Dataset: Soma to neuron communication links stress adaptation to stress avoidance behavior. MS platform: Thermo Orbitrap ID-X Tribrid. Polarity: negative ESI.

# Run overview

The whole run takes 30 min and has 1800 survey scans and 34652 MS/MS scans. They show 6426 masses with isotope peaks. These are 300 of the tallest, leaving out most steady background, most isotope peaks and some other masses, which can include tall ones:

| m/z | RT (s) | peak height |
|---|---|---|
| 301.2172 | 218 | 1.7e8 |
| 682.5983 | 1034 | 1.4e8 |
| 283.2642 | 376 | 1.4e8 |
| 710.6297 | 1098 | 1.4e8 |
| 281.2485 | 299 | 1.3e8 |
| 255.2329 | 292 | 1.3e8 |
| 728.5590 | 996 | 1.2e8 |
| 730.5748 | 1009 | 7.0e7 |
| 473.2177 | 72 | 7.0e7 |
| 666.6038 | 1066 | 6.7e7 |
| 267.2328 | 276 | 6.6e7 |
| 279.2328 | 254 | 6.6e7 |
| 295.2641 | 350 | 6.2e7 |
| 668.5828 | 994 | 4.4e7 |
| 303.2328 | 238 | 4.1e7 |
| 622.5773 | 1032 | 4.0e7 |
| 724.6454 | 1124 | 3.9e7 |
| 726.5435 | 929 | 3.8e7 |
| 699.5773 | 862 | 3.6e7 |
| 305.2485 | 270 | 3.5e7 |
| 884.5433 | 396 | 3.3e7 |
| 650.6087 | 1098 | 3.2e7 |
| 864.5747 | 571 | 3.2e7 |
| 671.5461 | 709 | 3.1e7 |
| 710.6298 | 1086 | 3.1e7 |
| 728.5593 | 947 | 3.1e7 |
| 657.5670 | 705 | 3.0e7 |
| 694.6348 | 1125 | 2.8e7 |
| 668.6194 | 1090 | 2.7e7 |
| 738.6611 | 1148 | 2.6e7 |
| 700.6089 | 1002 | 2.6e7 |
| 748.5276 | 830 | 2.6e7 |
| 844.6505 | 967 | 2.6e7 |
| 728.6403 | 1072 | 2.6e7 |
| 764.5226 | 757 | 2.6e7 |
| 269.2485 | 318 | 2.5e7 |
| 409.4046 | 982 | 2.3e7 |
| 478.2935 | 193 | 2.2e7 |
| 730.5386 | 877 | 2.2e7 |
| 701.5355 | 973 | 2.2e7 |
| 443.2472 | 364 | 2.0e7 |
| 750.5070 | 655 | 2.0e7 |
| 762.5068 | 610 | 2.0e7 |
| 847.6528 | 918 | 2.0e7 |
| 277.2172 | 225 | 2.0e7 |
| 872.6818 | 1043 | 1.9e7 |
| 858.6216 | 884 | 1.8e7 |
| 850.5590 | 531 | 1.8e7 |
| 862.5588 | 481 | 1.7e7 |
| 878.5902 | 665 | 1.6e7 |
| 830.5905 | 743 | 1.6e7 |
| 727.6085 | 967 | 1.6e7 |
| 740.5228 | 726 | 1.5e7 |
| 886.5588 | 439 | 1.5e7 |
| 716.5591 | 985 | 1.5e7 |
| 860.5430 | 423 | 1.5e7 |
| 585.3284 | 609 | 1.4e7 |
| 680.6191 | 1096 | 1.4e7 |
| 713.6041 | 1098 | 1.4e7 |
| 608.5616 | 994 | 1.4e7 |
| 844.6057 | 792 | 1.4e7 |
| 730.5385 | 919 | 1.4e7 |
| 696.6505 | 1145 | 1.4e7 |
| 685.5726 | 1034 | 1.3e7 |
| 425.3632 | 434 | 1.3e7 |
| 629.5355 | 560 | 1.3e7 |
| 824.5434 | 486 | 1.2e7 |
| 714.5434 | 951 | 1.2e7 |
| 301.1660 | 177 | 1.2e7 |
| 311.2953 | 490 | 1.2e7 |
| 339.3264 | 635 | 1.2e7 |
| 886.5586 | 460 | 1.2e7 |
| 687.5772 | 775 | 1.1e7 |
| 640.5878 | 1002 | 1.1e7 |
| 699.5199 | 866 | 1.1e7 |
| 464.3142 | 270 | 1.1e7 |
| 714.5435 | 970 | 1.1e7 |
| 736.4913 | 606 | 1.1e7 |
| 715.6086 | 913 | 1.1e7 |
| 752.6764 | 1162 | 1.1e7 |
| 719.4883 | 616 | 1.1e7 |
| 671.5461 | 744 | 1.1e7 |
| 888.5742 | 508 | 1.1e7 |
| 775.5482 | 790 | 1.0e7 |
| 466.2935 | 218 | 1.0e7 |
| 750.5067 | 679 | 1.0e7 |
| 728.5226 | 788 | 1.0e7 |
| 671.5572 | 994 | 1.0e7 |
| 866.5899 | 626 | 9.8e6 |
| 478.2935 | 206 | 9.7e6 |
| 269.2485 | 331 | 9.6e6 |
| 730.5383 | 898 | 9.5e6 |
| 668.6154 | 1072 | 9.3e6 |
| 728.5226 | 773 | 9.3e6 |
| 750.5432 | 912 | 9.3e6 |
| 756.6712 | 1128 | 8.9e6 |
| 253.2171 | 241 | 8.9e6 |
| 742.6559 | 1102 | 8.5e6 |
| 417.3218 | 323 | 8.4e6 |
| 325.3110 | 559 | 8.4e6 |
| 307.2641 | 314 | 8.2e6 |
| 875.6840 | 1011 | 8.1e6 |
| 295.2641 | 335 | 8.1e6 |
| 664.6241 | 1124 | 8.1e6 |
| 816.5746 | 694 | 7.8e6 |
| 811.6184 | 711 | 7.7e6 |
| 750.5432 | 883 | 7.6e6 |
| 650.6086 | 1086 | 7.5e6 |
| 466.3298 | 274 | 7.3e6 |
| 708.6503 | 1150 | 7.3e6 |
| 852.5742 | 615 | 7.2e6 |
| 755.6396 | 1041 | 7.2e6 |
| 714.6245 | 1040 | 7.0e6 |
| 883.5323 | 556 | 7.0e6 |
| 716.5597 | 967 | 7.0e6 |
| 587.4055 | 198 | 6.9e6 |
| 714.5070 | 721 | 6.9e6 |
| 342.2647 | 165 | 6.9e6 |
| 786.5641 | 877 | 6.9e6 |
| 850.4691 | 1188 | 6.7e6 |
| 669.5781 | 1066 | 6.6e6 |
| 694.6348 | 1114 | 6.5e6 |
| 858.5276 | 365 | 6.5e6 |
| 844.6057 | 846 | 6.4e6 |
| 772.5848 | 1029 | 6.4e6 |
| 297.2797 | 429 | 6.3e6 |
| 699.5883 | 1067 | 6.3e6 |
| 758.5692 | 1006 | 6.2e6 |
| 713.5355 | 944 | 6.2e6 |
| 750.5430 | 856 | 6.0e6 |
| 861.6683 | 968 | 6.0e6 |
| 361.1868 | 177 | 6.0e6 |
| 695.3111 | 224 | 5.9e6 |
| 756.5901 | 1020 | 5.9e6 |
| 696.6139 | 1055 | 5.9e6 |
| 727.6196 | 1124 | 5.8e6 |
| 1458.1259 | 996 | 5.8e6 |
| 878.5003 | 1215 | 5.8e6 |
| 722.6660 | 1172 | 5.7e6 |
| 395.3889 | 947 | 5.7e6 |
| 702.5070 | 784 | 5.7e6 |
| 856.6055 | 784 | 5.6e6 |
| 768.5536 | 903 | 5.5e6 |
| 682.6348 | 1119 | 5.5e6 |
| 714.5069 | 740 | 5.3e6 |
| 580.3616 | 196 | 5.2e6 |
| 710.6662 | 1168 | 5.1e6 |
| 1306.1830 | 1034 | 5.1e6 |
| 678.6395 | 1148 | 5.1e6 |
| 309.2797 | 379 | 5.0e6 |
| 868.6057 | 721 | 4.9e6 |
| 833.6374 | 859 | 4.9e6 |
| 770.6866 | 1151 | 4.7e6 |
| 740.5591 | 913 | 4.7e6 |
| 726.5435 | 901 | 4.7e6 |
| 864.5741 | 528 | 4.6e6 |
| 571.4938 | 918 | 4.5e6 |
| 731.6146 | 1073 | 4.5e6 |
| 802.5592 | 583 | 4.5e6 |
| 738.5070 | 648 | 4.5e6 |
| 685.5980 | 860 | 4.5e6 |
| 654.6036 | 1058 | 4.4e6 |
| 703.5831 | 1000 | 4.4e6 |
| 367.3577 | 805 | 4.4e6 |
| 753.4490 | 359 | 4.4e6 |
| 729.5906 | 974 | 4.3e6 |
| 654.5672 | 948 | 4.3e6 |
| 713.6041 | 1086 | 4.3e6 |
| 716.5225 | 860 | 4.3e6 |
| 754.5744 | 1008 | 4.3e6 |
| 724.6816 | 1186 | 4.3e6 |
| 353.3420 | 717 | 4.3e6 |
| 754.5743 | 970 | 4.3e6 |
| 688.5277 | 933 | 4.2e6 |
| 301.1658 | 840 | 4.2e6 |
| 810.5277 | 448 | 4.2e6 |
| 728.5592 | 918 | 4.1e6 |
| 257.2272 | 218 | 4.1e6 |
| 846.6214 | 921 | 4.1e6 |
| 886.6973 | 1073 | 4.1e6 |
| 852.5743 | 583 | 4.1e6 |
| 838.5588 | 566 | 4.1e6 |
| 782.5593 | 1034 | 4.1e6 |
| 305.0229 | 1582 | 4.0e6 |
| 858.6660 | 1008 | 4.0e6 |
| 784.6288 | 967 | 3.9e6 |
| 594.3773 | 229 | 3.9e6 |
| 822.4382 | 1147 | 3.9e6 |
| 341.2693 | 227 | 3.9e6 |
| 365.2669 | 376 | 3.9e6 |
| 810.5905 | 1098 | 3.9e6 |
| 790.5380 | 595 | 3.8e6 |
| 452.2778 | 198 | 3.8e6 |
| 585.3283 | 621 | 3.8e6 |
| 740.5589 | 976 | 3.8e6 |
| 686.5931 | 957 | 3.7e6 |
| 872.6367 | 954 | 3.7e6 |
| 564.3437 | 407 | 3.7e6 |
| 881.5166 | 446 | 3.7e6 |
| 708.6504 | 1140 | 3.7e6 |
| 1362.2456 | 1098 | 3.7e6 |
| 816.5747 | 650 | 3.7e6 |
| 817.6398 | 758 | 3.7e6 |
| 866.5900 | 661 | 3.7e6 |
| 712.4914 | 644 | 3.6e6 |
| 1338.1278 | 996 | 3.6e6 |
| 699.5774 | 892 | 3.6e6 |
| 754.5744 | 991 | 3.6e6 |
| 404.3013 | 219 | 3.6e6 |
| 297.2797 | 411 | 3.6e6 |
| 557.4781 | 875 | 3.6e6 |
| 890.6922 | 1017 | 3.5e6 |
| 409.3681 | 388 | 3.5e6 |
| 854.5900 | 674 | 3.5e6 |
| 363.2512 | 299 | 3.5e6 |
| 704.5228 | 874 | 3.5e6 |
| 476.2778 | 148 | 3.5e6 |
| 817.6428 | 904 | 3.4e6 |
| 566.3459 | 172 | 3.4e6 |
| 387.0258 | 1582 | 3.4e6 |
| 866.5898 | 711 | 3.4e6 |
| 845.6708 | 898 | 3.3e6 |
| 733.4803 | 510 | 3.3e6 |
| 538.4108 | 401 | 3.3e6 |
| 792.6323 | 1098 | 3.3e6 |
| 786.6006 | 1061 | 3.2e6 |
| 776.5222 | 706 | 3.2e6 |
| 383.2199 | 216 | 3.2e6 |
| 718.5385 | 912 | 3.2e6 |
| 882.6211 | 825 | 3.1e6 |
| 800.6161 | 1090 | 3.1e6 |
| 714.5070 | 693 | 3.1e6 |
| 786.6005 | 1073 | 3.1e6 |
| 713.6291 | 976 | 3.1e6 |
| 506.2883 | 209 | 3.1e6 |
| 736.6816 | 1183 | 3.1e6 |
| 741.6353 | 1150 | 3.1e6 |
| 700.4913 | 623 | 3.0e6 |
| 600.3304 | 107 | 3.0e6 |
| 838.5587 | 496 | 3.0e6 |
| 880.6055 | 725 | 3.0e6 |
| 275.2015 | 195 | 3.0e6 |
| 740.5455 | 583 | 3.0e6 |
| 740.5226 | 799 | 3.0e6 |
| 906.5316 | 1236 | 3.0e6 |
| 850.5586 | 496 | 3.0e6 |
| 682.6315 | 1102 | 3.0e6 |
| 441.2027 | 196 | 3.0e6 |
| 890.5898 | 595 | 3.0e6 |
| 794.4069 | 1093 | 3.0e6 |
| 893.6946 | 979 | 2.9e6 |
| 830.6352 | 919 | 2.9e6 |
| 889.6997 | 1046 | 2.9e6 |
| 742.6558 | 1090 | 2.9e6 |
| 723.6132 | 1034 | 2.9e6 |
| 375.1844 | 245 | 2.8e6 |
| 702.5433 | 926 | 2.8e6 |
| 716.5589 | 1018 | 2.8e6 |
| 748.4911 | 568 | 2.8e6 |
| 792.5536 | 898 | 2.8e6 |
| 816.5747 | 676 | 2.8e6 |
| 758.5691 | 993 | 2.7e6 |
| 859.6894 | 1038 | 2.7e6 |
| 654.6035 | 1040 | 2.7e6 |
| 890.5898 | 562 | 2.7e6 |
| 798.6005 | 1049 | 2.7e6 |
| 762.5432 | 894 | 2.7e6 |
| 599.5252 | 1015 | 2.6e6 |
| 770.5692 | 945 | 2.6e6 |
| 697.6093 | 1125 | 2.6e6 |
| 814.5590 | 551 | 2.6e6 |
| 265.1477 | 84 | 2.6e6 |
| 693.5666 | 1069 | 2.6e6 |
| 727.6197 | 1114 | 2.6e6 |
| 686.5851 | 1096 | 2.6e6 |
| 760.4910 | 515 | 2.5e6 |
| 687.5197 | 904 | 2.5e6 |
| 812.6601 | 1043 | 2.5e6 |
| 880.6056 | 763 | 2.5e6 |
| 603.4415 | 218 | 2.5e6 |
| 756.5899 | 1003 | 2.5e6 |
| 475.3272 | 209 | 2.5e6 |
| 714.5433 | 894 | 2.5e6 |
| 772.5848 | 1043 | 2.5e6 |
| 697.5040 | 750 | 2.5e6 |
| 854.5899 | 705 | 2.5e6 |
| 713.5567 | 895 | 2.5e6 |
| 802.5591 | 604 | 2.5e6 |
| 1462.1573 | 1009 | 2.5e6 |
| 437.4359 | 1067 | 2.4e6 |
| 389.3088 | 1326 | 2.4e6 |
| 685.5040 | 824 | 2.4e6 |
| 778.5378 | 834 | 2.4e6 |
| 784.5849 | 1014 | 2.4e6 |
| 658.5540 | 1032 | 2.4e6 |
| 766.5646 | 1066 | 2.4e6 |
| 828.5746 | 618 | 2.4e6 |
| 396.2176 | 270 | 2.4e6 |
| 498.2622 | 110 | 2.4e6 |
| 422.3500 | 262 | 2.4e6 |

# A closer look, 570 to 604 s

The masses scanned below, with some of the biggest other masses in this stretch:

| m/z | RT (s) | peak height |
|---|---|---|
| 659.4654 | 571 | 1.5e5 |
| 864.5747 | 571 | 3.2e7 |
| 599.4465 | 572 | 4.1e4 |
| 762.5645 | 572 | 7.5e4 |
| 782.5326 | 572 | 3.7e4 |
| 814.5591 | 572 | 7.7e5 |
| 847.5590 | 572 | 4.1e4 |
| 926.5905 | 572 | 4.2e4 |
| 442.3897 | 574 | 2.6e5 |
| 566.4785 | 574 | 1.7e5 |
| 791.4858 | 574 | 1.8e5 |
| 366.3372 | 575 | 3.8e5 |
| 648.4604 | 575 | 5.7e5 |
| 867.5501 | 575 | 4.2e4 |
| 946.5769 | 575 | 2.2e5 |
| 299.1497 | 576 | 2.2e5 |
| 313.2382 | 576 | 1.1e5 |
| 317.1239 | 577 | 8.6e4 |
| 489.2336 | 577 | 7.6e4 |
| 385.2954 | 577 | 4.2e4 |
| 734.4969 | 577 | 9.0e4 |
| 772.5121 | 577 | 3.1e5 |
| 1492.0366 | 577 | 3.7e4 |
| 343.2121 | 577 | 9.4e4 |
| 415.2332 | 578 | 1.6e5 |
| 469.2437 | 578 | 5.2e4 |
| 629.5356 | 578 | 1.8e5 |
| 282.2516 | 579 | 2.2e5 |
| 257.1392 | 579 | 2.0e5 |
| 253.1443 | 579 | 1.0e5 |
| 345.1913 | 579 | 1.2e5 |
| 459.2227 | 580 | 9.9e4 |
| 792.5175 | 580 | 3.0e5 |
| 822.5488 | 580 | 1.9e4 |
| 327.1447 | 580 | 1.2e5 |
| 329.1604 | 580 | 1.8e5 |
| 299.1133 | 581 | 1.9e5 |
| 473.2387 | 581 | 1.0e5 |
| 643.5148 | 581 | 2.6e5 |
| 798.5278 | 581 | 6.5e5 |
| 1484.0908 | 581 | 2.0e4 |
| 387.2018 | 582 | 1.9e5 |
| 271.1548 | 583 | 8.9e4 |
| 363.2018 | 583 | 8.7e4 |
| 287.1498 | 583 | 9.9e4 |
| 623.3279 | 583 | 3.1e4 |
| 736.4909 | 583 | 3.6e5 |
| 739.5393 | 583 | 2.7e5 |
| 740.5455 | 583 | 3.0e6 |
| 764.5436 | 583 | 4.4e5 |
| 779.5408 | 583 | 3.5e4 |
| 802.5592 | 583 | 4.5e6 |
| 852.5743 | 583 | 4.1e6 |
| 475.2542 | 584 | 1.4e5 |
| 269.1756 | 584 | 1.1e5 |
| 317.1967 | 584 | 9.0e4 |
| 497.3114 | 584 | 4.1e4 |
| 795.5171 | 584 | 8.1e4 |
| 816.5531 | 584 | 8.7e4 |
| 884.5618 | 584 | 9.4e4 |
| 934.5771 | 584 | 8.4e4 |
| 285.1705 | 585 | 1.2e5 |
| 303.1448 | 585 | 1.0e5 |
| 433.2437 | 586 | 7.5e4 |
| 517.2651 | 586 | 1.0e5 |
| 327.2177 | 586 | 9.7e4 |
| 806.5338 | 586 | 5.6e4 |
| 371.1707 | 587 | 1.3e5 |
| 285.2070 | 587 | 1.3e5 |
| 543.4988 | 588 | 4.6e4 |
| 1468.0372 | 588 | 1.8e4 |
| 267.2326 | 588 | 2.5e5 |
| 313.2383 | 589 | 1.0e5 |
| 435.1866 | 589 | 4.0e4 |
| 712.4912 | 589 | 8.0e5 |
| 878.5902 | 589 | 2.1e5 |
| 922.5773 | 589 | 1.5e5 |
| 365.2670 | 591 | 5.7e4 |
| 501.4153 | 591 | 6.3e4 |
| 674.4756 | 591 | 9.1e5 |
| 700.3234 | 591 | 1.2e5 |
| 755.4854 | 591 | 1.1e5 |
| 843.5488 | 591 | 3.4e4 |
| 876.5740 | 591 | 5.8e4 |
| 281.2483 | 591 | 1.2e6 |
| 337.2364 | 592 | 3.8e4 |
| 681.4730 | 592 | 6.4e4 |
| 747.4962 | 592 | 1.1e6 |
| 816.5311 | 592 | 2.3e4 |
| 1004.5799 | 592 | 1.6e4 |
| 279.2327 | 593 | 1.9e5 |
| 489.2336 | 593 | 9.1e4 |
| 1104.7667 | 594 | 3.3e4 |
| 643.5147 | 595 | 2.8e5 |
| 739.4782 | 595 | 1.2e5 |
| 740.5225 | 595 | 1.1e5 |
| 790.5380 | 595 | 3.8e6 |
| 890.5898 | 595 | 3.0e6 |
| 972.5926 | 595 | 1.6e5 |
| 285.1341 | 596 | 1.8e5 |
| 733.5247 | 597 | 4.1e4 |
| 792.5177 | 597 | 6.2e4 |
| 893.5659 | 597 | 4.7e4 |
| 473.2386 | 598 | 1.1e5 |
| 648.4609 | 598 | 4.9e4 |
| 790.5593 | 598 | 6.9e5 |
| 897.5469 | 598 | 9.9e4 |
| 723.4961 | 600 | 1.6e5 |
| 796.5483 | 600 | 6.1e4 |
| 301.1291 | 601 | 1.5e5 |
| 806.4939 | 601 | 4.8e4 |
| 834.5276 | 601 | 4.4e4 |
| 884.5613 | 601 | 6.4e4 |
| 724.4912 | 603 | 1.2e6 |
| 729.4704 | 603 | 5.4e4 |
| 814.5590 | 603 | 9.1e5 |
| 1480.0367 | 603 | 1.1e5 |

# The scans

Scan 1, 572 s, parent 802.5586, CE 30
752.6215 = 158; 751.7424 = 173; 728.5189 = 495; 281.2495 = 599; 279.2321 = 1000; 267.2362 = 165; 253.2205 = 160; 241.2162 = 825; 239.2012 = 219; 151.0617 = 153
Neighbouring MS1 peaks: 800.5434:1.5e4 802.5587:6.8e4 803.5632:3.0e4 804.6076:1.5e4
[M+CH3COO]- of PC 15:0_18:2, C41H78NO8P (rule-based lipid annotation).
Annotated peaks: m/z 151.0617 C5H11O5-; m/z 239.2012 C15H27O2-; m/z 241.2162 C15H29O2-; m/z 279.2321 C18H31O2-

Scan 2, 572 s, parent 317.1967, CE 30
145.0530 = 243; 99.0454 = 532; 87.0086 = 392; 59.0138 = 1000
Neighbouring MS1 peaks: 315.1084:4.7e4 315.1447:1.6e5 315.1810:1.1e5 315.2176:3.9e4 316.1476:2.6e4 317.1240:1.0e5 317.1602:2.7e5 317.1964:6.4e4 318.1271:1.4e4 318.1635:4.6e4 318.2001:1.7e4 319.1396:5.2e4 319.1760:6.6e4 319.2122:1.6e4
The ion is C16H29O6-.
Annotated peaks: m/z 59.0138 C2H3O2-; m/z 87.0086 C3H3O3-; m/z 99.0454 C5H7O2-

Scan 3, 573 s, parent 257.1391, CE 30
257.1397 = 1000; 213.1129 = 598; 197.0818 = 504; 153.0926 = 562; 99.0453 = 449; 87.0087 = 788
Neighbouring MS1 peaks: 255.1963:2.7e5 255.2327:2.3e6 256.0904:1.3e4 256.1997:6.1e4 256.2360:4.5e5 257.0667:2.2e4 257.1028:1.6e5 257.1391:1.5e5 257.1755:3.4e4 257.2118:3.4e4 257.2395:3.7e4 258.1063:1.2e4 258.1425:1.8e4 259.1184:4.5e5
The ion is C13H21O5-.
Annotated peaks: m/z 87.0087 C3H3O3-; m/z 99.0453 C5H7O2-; m/z 153.0926 C9H13O2-; m/z 197.0818 C10H13O4- (C3H8O lost); m/z 213.1129 C11H17O4- (C2H4O lost); m/z 257.1397 C13H21O5- precursor

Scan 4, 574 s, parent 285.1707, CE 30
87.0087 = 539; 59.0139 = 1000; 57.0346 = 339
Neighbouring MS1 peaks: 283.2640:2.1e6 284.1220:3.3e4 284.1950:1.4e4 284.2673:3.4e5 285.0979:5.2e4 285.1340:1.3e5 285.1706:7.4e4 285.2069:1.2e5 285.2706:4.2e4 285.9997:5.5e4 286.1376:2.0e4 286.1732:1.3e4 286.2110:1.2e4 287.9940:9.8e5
The ion is C15H25O5-.
Annotated peaks: m/z 57.0346 C3H5O-; m/z 59.0139 C2H3O2-; m/z 87.0087 C3H3O3-

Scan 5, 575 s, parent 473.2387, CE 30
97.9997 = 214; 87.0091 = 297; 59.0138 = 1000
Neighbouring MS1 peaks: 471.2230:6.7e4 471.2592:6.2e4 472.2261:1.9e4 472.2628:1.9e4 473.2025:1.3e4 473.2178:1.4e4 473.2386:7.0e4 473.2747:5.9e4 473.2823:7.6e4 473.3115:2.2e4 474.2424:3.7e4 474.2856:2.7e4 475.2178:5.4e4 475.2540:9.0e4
Best ion formula, uncertain: C23H37O10-. This ion alone may not settle the call. The spectrum may be mixed.
Annotated peaks: m/z 59.0138 C2H3O2-; m/z 87.0091 C3H3O3-

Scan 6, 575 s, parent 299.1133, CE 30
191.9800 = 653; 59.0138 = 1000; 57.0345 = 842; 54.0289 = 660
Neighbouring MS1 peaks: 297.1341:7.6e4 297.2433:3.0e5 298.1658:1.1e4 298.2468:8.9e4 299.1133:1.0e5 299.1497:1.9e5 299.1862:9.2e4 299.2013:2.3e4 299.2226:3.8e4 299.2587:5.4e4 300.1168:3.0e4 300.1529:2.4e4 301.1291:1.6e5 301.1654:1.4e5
Best ion formula, uncertain: C14H19O7-. The spectrum may be mixed.
Annotated peaks: m/z 57.0345 C3H5O-; m/z 59.0138 C2H3O2-

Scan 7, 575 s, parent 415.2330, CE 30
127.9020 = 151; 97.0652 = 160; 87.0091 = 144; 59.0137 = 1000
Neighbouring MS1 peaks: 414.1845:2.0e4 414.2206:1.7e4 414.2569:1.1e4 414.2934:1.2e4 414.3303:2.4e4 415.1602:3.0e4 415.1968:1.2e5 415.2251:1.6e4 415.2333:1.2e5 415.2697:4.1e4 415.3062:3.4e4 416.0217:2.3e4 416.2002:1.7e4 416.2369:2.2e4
The ion is C21H35O8-.
Annotated peaks: m/z 59.0137 C2H3O2-; m/z 87.0091 C3H3O3-; m/z 97.0652 C6H9O-

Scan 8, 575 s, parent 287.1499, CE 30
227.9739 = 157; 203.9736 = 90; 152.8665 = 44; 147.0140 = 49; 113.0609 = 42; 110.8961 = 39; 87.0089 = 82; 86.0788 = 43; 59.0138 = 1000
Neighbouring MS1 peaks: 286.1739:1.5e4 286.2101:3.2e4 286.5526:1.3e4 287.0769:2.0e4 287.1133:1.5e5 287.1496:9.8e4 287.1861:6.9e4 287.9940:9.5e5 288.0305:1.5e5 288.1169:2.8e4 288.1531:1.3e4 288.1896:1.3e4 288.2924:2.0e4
Best ion formula, uncertain: C14H23O6-. The spectrum may be mixed.
Annotated peaks: m/z 59.0138 C2H3O2-; m/z 87.0089 C3H3O3-; m/z 113.0609 C6H9O2-

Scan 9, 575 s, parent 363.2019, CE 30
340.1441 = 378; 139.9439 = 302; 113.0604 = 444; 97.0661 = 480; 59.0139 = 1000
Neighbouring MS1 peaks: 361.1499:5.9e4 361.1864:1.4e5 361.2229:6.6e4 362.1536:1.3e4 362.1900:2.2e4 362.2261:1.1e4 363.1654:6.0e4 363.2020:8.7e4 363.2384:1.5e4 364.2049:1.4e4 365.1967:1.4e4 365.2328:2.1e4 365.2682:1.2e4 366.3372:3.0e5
The ion is C17H31O8-.
Annotated peaks: m/z 59.0139 C2H3O2-; m/z 97.0661 C6H9O-; m/z 113.0604 C6H9O2-

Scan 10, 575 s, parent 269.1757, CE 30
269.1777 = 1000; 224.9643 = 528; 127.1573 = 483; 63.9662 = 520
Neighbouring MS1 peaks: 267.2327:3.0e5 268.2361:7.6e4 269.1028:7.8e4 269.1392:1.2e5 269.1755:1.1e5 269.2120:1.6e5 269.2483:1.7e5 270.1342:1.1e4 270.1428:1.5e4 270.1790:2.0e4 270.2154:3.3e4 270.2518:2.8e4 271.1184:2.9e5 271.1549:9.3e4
The ion is C15H25O4-. This scan alone may not settle the call. The spectrum may be mixed.

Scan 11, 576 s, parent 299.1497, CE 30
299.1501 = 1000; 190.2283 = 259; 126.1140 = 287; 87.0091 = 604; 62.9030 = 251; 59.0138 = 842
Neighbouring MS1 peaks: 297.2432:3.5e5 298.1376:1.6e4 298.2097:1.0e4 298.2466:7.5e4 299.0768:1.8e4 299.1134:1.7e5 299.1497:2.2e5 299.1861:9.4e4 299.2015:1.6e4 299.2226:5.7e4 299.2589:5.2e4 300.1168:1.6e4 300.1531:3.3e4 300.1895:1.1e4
Best ion formula, uncertain: C15H23O6-. The spectrum may be mixed.
Annotated peaks: m/z 59.0138 C2H3O2-; m/z 87.0091 C3H3O3-; m/z 299.1501 C15H23O6- precursor

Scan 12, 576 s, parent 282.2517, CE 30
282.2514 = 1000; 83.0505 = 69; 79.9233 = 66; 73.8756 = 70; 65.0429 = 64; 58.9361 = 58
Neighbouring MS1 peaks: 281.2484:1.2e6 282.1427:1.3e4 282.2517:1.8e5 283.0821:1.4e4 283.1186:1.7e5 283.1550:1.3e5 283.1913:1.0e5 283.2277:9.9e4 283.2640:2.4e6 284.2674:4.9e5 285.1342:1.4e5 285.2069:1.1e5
Best ion formula, uncertain: C18H33O2-. The selected precursor is its M+1 isotope peak.

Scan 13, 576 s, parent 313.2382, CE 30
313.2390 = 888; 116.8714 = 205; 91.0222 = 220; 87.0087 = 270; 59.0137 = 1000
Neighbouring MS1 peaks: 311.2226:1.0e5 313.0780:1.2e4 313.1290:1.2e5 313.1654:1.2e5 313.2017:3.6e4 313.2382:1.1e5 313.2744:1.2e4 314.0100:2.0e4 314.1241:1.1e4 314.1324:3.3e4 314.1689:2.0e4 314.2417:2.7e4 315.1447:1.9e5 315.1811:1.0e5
Best ion formula, uncertain: C18H33O4-. The spectrum may be mixed.
Annotated peaks: m/z 59.0137 C2H3O2-; m/z 87.0087 C3H3O3-; m/z 313.2390 C18H33O4- precursor

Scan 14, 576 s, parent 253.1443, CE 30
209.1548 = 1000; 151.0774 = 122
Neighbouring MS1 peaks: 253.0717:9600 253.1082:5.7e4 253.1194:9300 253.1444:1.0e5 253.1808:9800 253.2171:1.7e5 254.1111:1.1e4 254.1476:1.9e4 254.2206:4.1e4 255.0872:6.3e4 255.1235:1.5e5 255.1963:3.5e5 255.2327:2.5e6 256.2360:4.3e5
The ion is C14H21O4-.
Annotated peaks: m/z 151.0774 C9H11O2-; m/z 209.1548 C13H21O2- (CO2 lost)

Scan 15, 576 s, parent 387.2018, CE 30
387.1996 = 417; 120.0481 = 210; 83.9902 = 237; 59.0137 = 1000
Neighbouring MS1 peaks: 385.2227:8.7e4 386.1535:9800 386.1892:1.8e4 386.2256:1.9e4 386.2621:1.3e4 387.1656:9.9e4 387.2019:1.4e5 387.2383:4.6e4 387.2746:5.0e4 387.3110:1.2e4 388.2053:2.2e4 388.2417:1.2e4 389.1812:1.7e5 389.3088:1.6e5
Best ion formula, uncertain: C19H31O8-. The spectrum may be mixed.
Annotated peaks: m/z 59.0137 C2H3O2-; m/z 387.1996 C19H31O8- precursor

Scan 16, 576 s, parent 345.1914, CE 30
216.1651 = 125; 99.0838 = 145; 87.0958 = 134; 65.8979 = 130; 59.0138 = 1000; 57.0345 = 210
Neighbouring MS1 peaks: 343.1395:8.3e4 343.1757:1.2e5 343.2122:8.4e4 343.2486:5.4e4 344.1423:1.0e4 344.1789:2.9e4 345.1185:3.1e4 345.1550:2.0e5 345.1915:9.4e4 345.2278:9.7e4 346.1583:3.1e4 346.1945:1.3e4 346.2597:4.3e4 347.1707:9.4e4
Best ion formula, uncertain: C17H29O7-. The spectrum may be mixed.
Annotated peaks: m/z 57.0345 C3H5O-; m/z 59.0138 C2H3O2-

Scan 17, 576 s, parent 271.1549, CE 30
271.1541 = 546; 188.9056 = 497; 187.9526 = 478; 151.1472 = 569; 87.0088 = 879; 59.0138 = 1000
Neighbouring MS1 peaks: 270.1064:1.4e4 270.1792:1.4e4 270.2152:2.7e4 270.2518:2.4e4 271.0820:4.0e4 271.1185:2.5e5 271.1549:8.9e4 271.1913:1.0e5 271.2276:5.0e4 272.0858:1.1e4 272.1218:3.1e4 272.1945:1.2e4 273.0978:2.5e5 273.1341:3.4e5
Best ion formula, uncertain: C14H23O5-. The spectrum may be mixed.
Annotated peaks: m/z 59.0138 C2H3O2-; m/z 87.0088 C3H3O3-; m/z 271.1541 C14H23O5- precursor

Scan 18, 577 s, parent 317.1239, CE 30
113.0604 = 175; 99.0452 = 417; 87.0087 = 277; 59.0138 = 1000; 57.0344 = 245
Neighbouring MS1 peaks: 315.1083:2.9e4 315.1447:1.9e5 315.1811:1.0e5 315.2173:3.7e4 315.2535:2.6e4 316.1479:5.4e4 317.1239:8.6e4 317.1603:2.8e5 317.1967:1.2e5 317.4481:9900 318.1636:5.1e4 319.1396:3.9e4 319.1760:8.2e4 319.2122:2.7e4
Best ion formula, uncertain: C14H21O8-. The spectrum may be mixed.
Annotated peaks: m/z 57.0344 C3H5O-; m/z 59.0138 C2H3O2-; m/z 87.0087 C3H3O3-; m/z 99.0452 C5H7O2-; m/z 113.0604 C6H9O2-

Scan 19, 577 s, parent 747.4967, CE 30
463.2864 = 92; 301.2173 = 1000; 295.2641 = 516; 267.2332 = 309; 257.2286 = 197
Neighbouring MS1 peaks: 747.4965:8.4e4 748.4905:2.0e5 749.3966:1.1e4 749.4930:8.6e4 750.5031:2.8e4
[M-H]- of C43H73O8P; a weak lead is CCC=CCC=CCC=CCC=CCC=CCCCC(=O)OC(COC(=O)CCCCCCCC=CCCCCCCCCC)COP(=O)(O)OC or something close to it. Likely class: Glycerophospholipids.
Annotated peaks: m/z 267.2332 C17H31O2-; m/z 295.2641 C19H35O2-; m/z 301.2173 C20H29O2-

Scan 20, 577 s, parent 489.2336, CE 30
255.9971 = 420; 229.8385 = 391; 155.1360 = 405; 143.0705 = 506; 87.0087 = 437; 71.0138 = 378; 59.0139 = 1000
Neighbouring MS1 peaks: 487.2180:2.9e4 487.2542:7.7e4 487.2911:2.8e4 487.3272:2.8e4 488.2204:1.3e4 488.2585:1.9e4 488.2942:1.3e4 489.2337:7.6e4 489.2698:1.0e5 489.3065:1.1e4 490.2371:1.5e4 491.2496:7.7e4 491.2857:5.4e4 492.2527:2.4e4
Best ion formula, uncertain: C23H37O11-. The spectrum may be mixed.
Annotated peaks: m/z 59.0139 C2H3O2-; m/z 71.0138 C3H3O2-; m/z 87.0087 C3H3O3-; m/z 143.0705 C7H11O3-

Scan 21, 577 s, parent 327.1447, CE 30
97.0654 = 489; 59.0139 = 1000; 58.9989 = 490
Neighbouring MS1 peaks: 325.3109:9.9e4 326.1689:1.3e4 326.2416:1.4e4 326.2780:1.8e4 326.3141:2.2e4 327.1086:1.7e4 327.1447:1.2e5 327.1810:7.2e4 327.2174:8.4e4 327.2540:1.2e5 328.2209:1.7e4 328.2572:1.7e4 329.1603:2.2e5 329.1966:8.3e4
Best ion formula, uncertain: C16H23O7-. This ion alone may not settle the call. The spectrum may be mixed.
Annotated peaks: m/z 59.0139 C2H3O2-; m/z 97.0654 C6H9O-

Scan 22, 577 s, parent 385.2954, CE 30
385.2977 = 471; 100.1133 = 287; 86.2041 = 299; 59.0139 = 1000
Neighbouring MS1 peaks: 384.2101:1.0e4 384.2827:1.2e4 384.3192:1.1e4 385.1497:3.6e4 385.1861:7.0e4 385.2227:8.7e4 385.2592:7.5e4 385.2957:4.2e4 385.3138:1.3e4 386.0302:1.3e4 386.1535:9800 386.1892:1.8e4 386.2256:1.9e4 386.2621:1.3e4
Best ion formula, uncertain: C22H41O5-. This ion alone may not settle the call. The spectrum may be mixed.
Annotated peaks: m/z 59.0139 C2H3O2-; m/z 385.2977 C22H41O5- precursor

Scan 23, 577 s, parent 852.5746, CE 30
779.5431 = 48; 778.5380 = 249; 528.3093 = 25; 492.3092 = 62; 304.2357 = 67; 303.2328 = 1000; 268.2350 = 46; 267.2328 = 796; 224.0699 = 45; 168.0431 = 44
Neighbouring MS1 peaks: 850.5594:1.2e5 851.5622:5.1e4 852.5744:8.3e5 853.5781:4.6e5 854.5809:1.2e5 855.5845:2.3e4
phosphatidylcholine; PC 17:1_20:4; C45H80NO8P; [M+CH3COO]-.
Annotated peaks: m/z 168.0431 C4H11NO4P-; m/z 224.0699 C7H15NO5P-; m/z 267.2328 C17H31O2-; m/z 303.2328 C20H31O2-; m/z 492.3092 C24H47NO7P-; m/z 778.5380 C44H77NO8P- (C3H6O2 lost)

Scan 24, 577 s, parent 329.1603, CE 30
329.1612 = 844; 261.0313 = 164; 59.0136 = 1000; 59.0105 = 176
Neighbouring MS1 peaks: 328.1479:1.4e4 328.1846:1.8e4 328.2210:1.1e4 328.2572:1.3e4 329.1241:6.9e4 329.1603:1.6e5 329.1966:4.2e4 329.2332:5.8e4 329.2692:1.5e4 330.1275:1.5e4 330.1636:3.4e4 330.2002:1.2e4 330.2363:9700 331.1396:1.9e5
The ion is C16H25O7-. This scan alone may not settle the call. The spectrum may be mixed.
Annotated peaks: m/z 59.0136 C2H3O2-; m/z 329.1612 C16H25O7- precursor

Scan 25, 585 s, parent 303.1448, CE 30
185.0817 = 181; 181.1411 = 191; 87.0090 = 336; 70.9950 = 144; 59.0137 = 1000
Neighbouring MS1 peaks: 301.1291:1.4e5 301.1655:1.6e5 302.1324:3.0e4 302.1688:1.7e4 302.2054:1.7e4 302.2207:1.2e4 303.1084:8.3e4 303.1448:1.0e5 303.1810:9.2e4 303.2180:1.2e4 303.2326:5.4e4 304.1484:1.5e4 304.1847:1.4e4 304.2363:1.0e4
The ion is C14H23O7-. This scan alone may not settle the call. The spectrum may be mixed.
Annotated peaks: m/z 59.0137 C2H3O2-; m/z 87.0090 C3H3O3-; m/z 185.0817 C9H13O4-

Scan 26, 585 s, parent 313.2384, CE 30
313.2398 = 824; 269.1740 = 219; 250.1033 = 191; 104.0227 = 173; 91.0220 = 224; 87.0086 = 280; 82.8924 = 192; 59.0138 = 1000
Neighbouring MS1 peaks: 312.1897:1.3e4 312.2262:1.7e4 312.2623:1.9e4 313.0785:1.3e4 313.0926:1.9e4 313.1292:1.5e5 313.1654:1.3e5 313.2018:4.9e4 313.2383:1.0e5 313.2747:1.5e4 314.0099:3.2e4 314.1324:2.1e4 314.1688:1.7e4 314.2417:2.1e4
The ion is C18H33O4-. This scan alone may not settle the call. The spectrum may be mixed.
Annotated peaks: m/z 59.0138 C2H3O2-; m/z 87.0086 C3H3O3-; m/z 313.2398 C18H33O4- precursor

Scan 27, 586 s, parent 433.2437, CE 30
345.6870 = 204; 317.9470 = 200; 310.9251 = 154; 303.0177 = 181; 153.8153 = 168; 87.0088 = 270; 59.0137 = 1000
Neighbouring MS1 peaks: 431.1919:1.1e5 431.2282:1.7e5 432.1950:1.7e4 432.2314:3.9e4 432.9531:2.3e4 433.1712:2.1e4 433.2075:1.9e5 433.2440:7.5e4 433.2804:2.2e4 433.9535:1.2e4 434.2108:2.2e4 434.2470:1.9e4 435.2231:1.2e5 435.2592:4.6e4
Best ion formula, uncertain: C21H37O9-. This ion alone may not settle the call. The spectrum may be mixed.
Annotated peaks: m/z 59.0137 C2H3O2-; m/z 87.0088 C3H3O3-

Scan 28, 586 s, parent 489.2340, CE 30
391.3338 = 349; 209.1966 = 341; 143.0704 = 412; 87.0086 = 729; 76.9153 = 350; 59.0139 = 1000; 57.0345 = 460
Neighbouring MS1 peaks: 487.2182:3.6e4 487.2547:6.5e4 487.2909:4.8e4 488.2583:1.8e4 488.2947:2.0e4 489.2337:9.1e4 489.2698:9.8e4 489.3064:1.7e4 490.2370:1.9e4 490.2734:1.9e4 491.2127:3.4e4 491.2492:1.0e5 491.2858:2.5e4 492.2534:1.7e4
Best ion formula, uncertain: C23H37O11-. This scan alone may not settle the call. The spectrum may be mixed.
Annotated peaks: m/z 57.0345 C3H5O-; m/z 59.0139 C2H3O2-; m/z 87.0086 C3H3O3-; m/z 143.0704 C7H11O3-

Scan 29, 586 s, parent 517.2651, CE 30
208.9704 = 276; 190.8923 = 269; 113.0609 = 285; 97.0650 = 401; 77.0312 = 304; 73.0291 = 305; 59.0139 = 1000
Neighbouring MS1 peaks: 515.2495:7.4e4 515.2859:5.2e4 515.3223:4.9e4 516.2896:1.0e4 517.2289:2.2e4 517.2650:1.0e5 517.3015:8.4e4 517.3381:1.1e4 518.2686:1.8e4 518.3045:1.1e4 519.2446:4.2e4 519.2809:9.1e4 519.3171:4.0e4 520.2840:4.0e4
Best ion formula, uncertain: C25H41O11-. This ion alone may not settle the call. The spectrum may be mixed.
Annotated peaks: m/z 59.0139 C2H3O2-; m/z 73.0291 C3H5O2-; m/z 97.0650 C6H9O-; m/z 113.0609 C6H9O2-

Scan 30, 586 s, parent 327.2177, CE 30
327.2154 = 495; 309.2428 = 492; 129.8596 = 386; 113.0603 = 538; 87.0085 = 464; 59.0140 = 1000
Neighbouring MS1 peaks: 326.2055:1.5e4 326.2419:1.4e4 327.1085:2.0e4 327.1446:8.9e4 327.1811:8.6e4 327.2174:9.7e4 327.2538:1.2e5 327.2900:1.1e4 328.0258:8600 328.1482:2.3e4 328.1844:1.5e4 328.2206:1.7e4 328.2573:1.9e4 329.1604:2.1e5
Best ion formula, uncertain: C18H31O5-. This scan alone may not settle the call. The spectrum may be mixed.
Annotated peaks: m/z 59.0140 C2H3O2-; m/z 87.0085 C3H3O3-; m/z 113.0603 C6H9O2-; m/z 327.2154 C18H31O5- precursor

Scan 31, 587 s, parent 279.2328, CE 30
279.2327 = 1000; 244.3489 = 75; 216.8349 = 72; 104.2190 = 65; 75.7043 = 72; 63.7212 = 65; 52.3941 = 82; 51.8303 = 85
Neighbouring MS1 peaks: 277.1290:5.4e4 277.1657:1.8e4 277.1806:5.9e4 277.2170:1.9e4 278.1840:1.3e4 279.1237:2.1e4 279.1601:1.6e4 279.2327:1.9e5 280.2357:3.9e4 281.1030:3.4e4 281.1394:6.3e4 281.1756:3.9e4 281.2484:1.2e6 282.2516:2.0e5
Best ion formula, uncertain: C18H31O2-. This scan alone may not settle the call.

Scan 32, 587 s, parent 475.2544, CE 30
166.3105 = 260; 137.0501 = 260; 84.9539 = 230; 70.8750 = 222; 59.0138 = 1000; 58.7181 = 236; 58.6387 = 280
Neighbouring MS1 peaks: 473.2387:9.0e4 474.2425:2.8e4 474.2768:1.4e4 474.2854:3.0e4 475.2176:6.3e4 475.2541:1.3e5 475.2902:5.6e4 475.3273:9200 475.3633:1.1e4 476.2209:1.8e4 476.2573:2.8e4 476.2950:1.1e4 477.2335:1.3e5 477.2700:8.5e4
The ion is C23H39O10-. This scan alone may not settle the call. Much of the strong signal is not assigned to this ion. The spectrum may be mixed.

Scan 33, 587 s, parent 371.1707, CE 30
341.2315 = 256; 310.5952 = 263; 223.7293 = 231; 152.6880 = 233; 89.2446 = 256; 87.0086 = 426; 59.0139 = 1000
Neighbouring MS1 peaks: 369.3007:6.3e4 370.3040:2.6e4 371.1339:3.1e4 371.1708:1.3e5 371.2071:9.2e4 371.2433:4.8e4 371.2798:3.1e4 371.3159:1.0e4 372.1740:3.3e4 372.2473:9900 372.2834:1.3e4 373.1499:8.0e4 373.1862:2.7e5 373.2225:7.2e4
The ion is C18H27O8-. The spectrum may be mixed.
Annotated peaks: m/z 59.0139 C2H3O2-; m/z 87.0086 C3H3O3-

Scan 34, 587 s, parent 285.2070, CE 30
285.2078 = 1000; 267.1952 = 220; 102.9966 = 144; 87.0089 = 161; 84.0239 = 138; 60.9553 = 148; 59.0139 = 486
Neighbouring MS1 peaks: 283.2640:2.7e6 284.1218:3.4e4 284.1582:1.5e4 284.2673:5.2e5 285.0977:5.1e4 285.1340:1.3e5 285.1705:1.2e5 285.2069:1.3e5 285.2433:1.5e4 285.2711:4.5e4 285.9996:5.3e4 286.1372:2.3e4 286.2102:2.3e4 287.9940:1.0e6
The ion is C16H29O4-. The spectrum may be mixed.

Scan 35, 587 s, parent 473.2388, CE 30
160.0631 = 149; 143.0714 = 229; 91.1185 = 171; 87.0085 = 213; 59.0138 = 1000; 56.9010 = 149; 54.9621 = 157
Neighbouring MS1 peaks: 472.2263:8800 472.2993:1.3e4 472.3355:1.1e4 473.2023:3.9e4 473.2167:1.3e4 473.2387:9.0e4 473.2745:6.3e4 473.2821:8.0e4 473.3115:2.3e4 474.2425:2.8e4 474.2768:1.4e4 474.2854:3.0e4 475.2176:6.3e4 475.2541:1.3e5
Best ion formula, uncertain: C23H37O10-. This scan alone may not settle the call. The spectrum may be mixed.
Annotated peaks: m/z 59.0138 C2H3O2-; m/z 87.0085 C3H3O3-; m/z 143.0714 C7H11O3-

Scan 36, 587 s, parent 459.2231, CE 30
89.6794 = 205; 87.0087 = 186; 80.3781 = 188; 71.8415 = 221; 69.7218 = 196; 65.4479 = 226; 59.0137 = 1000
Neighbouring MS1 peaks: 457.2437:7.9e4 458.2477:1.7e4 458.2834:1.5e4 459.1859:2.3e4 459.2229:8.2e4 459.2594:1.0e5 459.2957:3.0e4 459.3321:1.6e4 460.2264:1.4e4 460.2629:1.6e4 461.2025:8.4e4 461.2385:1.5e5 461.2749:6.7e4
Best ion formula, uncertain: C22H35O10-. This scan alone may not settle the call. The spectrum may be mixed.
Annotated peaks: m/z 59.0137 C2H3O2-; m/z 87.0087 C3H3O3-

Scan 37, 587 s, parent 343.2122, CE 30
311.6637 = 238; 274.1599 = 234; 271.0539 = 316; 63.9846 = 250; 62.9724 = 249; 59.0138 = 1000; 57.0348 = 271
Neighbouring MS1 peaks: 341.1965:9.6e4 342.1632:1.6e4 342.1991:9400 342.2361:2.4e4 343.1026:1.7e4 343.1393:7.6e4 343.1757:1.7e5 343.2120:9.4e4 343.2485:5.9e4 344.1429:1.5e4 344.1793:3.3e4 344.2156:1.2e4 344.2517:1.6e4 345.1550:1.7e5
Best ion formula, uncertain: C18H31O6-. The spectrum may be mixed.

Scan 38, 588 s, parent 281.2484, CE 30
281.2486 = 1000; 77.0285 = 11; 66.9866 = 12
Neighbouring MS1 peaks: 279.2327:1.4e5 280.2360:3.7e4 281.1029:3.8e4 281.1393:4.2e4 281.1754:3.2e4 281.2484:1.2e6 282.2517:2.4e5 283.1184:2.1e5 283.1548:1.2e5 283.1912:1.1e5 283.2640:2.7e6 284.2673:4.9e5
Best ion formula, uncertain: C18H33O2-. This scan alone may not settle the call.

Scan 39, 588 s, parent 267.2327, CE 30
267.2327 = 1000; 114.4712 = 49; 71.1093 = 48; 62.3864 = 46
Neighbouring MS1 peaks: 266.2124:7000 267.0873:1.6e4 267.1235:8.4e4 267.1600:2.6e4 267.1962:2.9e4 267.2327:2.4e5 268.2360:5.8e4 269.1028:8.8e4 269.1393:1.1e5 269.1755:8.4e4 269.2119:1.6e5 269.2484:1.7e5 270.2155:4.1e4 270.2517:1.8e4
The ion is C17H31O2-. This scan alone may not settle the call.

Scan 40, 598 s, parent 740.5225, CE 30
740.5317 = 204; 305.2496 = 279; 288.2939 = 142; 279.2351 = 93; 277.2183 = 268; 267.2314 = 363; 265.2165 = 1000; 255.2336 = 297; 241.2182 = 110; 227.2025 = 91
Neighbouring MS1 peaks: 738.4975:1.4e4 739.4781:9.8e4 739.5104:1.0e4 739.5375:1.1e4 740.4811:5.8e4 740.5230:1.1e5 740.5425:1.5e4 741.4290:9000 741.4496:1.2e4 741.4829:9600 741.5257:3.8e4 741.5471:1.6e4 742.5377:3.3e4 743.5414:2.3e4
Best ion formula, uncertain: C41H75NO8P-.
Annotated peaks: m/z 227.2025 C14H27O2-; m/z 255.2336 C16H31O2-; m/z 265.2165 C17H29O2-; m/z 740.5317 C41H75NO8P- precursor

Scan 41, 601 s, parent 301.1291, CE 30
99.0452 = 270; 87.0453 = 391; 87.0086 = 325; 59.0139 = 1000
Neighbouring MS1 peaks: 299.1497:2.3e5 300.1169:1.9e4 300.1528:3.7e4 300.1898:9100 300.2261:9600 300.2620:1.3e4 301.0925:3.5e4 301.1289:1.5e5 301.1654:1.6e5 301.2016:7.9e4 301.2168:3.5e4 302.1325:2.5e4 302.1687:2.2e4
Best ion formula, uncertain: C14H21O7-. The spectrum may be mixed.
Annotated peaks: m/z 59.0139 C2H3O2-; m/z 87.0086 C3H3O3-; m/z 87.0453 C4H7O2-; m/z 99.0452 C5H7O2-

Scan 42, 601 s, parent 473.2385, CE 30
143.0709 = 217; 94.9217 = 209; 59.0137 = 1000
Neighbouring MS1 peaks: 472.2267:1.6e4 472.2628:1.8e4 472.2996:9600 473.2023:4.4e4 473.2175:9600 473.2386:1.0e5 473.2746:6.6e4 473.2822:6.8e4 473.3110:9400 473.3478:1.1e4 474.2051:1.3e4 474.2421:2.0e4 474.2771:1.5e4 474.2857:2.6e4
Best ion formula, uncertain: C23H37O10-. This ion alone may not settle the call. The spectrum may be mixed.
Annotated peaks: m/z 59.0137 C2H3O2-; m/z 143.0709 C7H11O3-

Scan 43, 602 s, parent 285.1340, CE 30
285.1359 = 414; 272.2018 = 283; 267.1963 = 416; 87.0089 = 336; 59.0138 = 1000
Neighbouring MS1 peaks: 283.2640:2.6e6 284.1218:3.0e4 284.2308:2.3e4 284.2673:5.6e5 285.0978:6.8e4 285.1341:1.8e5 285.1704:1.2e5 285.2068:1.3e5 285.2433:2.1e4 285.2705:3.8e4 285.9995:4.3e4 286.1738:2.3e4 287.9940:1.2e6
Best ion formula, uncertain: C14H21O6-. The spectrum may be mixed.
Annotated peaks: m/z 59.0138 C2H3O2-; m/z 87.0089 C3H3O3-; m/z 285.1359 C14H21O6- precursor

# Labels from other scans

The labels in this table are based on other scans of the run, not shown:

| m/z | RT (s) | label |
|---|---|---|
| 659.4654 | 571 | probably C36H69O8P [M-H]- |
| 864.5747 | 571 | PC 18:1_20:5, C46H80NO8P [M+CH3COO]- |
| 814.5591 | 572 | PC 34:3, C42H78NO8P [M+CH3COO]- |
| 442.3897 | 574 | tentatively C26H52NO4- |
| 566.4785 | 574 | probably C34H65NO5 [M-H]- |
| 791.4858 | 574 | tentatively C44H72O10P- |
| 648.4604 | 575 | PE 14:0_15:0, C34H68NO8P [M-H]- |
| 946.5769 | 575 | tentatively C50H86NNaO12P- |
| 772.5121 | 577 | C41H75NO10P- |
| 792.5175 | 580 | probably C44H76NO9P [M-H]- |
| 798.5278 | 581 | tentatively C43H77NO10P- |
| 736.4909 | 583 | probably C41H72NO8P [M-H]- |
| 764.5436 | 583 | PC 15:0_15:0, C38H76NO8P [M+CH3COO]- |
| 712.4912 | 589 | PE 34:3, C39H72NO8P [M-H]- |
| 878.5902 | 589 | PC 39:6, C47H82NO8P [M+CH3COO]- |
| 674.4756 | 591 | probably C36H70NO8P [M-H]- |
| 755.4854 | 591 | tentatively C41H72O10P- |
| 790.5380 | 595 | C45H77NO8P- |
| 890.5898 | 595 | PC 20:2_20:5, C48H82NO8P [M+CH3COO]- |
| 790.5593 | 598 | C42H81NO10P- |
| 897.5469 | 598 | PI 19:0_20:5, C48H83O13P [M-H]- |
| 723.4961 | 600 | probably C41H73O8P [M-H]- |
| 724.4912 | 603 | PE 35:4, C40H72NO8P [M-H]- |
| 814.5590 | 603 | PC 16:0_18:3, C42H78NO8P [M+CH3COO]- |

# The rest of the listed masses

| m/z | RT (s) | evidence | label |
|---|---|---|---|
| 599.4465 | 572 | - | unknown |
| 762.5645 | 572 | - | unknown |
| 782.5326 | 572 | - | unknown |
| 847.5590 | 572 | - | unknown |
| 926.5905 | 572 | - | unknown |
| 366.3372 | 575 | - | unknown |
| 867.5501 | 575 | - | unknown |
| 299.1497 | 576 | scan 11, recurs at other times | tentatively C15H23O6- (the spectrum may be mixed) (perhaps background, or a peak's tail) |
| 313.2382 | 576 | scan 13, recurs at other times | tentatively C18H33O4- (the spectrum may be mixed) (perhaps background, or a peak's tail) |
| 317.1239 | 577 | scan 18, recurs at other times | tentatively C14H21O8- (the spectrum may be mixed) (perhaps background, or a peak's tail) |
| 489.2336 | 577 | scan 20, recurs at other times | tentatively C23H37O11- (the spectrum may be mixed) (perhaps background, or a peak's tail) |
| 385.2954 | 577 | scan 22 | tentatively C22H41O5- (the spectrum may be mixed) |
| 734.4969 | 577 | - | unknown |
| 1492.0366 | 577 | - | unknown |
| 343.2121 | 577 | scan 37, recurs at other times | tentatively C18H31O6- (the spectrum may be mixed) (perhaps background, or a peak's tail) |
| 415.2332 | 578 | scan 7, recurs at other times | C21H35O8- (perhaps background, or a peak's tail) |
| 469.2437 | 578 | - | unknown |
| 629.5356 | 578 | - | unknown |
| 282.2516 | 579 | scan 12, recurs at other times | perhaps an isotope peak of C18H33O2- (perhaps background, or a peak's tail) |
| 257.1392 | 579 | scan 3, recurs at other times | C13H21O5- (perhaps background, or a peak's tail) |
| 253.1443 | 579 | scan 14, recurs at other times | C14H21O4- (perhaps background, or a peak's tail) |
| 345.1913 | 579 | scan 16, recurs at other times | tentatively C17H29O7- (the spectrum may be mixed) (perhaps background, or a peak's tail) |
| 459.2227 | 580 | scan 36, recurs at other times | tentatively C22H35O10- (the spectrum may be mixed) (perhaps background, or a peak's tail) |
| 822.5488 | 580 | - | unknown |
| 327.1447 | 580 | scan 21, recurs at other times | tentatively C16H23O7- (the spectrum may be mixed) (perhaps background, or a peak's tail) |
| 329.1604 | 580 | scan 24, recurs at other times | probably C16H25O7- (the spectrum may be mixed) (perhaps background, or a peak's tail) |
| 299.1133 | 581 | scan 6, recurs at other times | tentatively C14H19O7- (the spectrum may be mixed) (perhaps background, or a peak's tail) |
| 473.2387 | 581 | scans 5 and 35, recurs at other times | tentatively C23H37O10- (the spectrum may be mixed) (perhaps background, or a peak's tail) |
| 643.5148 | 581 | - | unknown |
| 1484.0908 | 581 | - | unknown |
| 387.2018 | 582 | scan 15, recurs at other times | tentatively C19H31O8- (the spectrum may be mixed) (perhaps background, or a peak's tail) |
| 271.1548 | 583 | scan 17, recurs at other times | tentatively C14H23O5- (the spectrum may be mixed) (perhaps background, or a peak's tail) |
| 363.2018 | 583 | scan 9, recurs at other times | C17H31O8- (perhaps background, or a peak's tail) |
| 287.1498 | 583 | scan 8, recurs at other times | tentatively C14H23O6- (the spectrum may be mixed) (perhaps background, or a peak's tail) |
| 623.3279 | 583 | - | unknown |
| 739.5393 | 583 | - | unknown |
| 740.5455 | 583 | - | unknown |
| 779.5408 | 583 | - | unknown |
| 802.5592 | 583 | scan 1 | PC 15:0_18:2, C41H78NO8P [M+CH3COO]- |
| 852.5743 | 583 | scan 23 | PC 17:1_20:4, C45H80NO8P [M+CH3COO]- |
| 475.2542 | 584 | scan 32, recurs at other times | probably C23H39O10- (the spectrum may be mixed) (perhaps background, or a peak's tail) |
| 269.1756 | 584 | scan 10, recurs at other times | probably C15H25O4- (the spectrum may be mixed) (perhaps background, or a peak's tail) |
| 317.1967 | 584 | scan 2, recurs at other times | C16H29O6- (perhaps background, or a peak's tail) |
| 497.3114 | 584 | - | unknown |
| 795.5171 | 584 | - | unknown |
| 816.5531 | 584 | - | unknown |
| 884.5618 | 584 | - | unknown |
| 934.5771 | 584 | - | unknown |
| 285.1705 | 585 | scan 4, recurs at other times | C15H25O5- (perhaps background, or a peak's tail) |
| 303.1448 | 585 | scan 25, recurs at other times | probably C14H23O7- (the spectrum may be mixed) (perhaps background, or a peak's tail) |
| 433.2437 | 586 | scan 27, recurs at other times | tentatively C21H37O9- (the spectrum may be mixed) (perhaps background, or a peak's tail) |
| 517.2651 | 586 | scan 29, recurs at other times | tentatively C25H41O11- (the spectrum may be mixed) (perhaps background, or a peak's tail) |
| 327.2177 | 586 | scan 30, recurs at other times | tentatively C18H31O5- (the spectrum may be mixed) (perhaps background, or a peak's tail) |
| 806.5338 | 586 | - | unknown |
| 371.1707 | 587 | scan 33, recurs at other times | C18H27O8- (the spectrum may be mixed) (perhaps background, or a peak's tail) |
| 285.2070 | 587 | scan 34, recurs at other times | probably C16H29O4- (the spectrum may be mixed) (perhaps background, or a peak's tail) |
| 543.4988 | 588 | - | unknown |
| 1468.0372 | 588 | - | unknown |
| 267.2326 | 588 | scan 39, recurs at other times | probably C17H31O2- (perhaps background, or a peak's tail) |
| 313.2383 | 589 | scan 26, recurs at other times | probably C18H33O4- (the spectrum may be mixed) (perhaps background, or a peak's tail) |
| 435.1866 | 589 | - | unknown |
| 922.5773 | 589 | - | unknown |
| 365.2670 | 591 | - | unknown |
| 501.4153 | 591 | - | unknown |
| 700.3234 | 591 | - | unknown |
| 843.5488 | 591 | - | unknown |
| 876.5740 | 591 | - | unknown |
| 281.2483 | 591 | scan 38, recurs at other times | tentatively C18H33O2- (perhaps background, or a peak's tail) |
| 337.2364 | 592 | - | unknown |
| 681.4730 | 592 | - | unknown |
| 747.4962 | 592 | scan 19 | tentatively CCC=CCC=CCC=CCC=CCC=CCCCC(=O)OC(COC(=O)CCCCCCCC=CCCCCCCCCC)COP(=O)(O)OC or an isomer, C43H73O8P [M-H]- |
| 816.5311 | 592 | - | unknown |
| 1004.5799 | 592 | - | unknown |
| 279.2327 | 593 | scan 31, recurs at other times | tentatively C18H31O2- (perhaps background, or a peak's tail) |
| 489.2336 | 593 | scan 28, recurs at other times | tentatively C23H37O11- (the spectrum may be mixed) (perhaps background, or a peak's tail) |
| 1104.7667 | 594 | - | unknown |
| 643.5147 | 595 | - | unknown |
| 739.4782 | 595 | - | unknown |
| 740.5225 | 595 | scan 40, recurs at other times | tentatively C41H75NO8P- (perhaps background, or a peak's tail) |
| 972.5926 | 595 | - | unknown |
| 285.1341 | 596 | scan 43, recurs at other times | tentatively C14H21O6- (the spectrum may be mixed) (perhaps background, or a peak's tail) |
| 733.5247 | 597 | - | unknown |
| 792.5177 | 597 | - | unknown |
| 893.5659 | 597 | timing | probably [M+NO3]- of the molecule that gives 890.5898 (PC 20:2_20:5) |
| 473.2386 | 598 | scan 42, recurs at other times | tentatively C23H37O10- (the spectrum may be mixed) (perhaps background, or a peak's tail) |
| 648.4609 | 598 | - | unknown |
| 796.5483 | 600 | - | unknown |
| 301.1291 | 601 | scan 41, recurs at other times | tentatively C14H21O7- (the spectrum may be mixed) (perhaps background, or a peak's tail) |
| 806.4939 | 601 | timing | probably [M-H+CH3COONa]- of the molecule that gives 724.4912 (PE 35:4) |
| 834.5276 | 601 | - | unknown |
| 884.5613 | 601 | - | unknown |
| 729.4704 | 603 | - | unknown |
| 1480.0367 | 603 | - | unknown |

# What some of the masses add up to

- At 595 s, 2 masses probably come from one molecule, PC 20:2_20:5 (C48H82NO8P): 890.5898 [M+CH3COO]- and 893.5659 [M+NO3]-.
- At 603 s, 2 masses probably come from one molecule, PE 35:4 (C40H72NO8P): 724.4912 [M-H]- and 806.4939 [M-H+CH3COONa]-.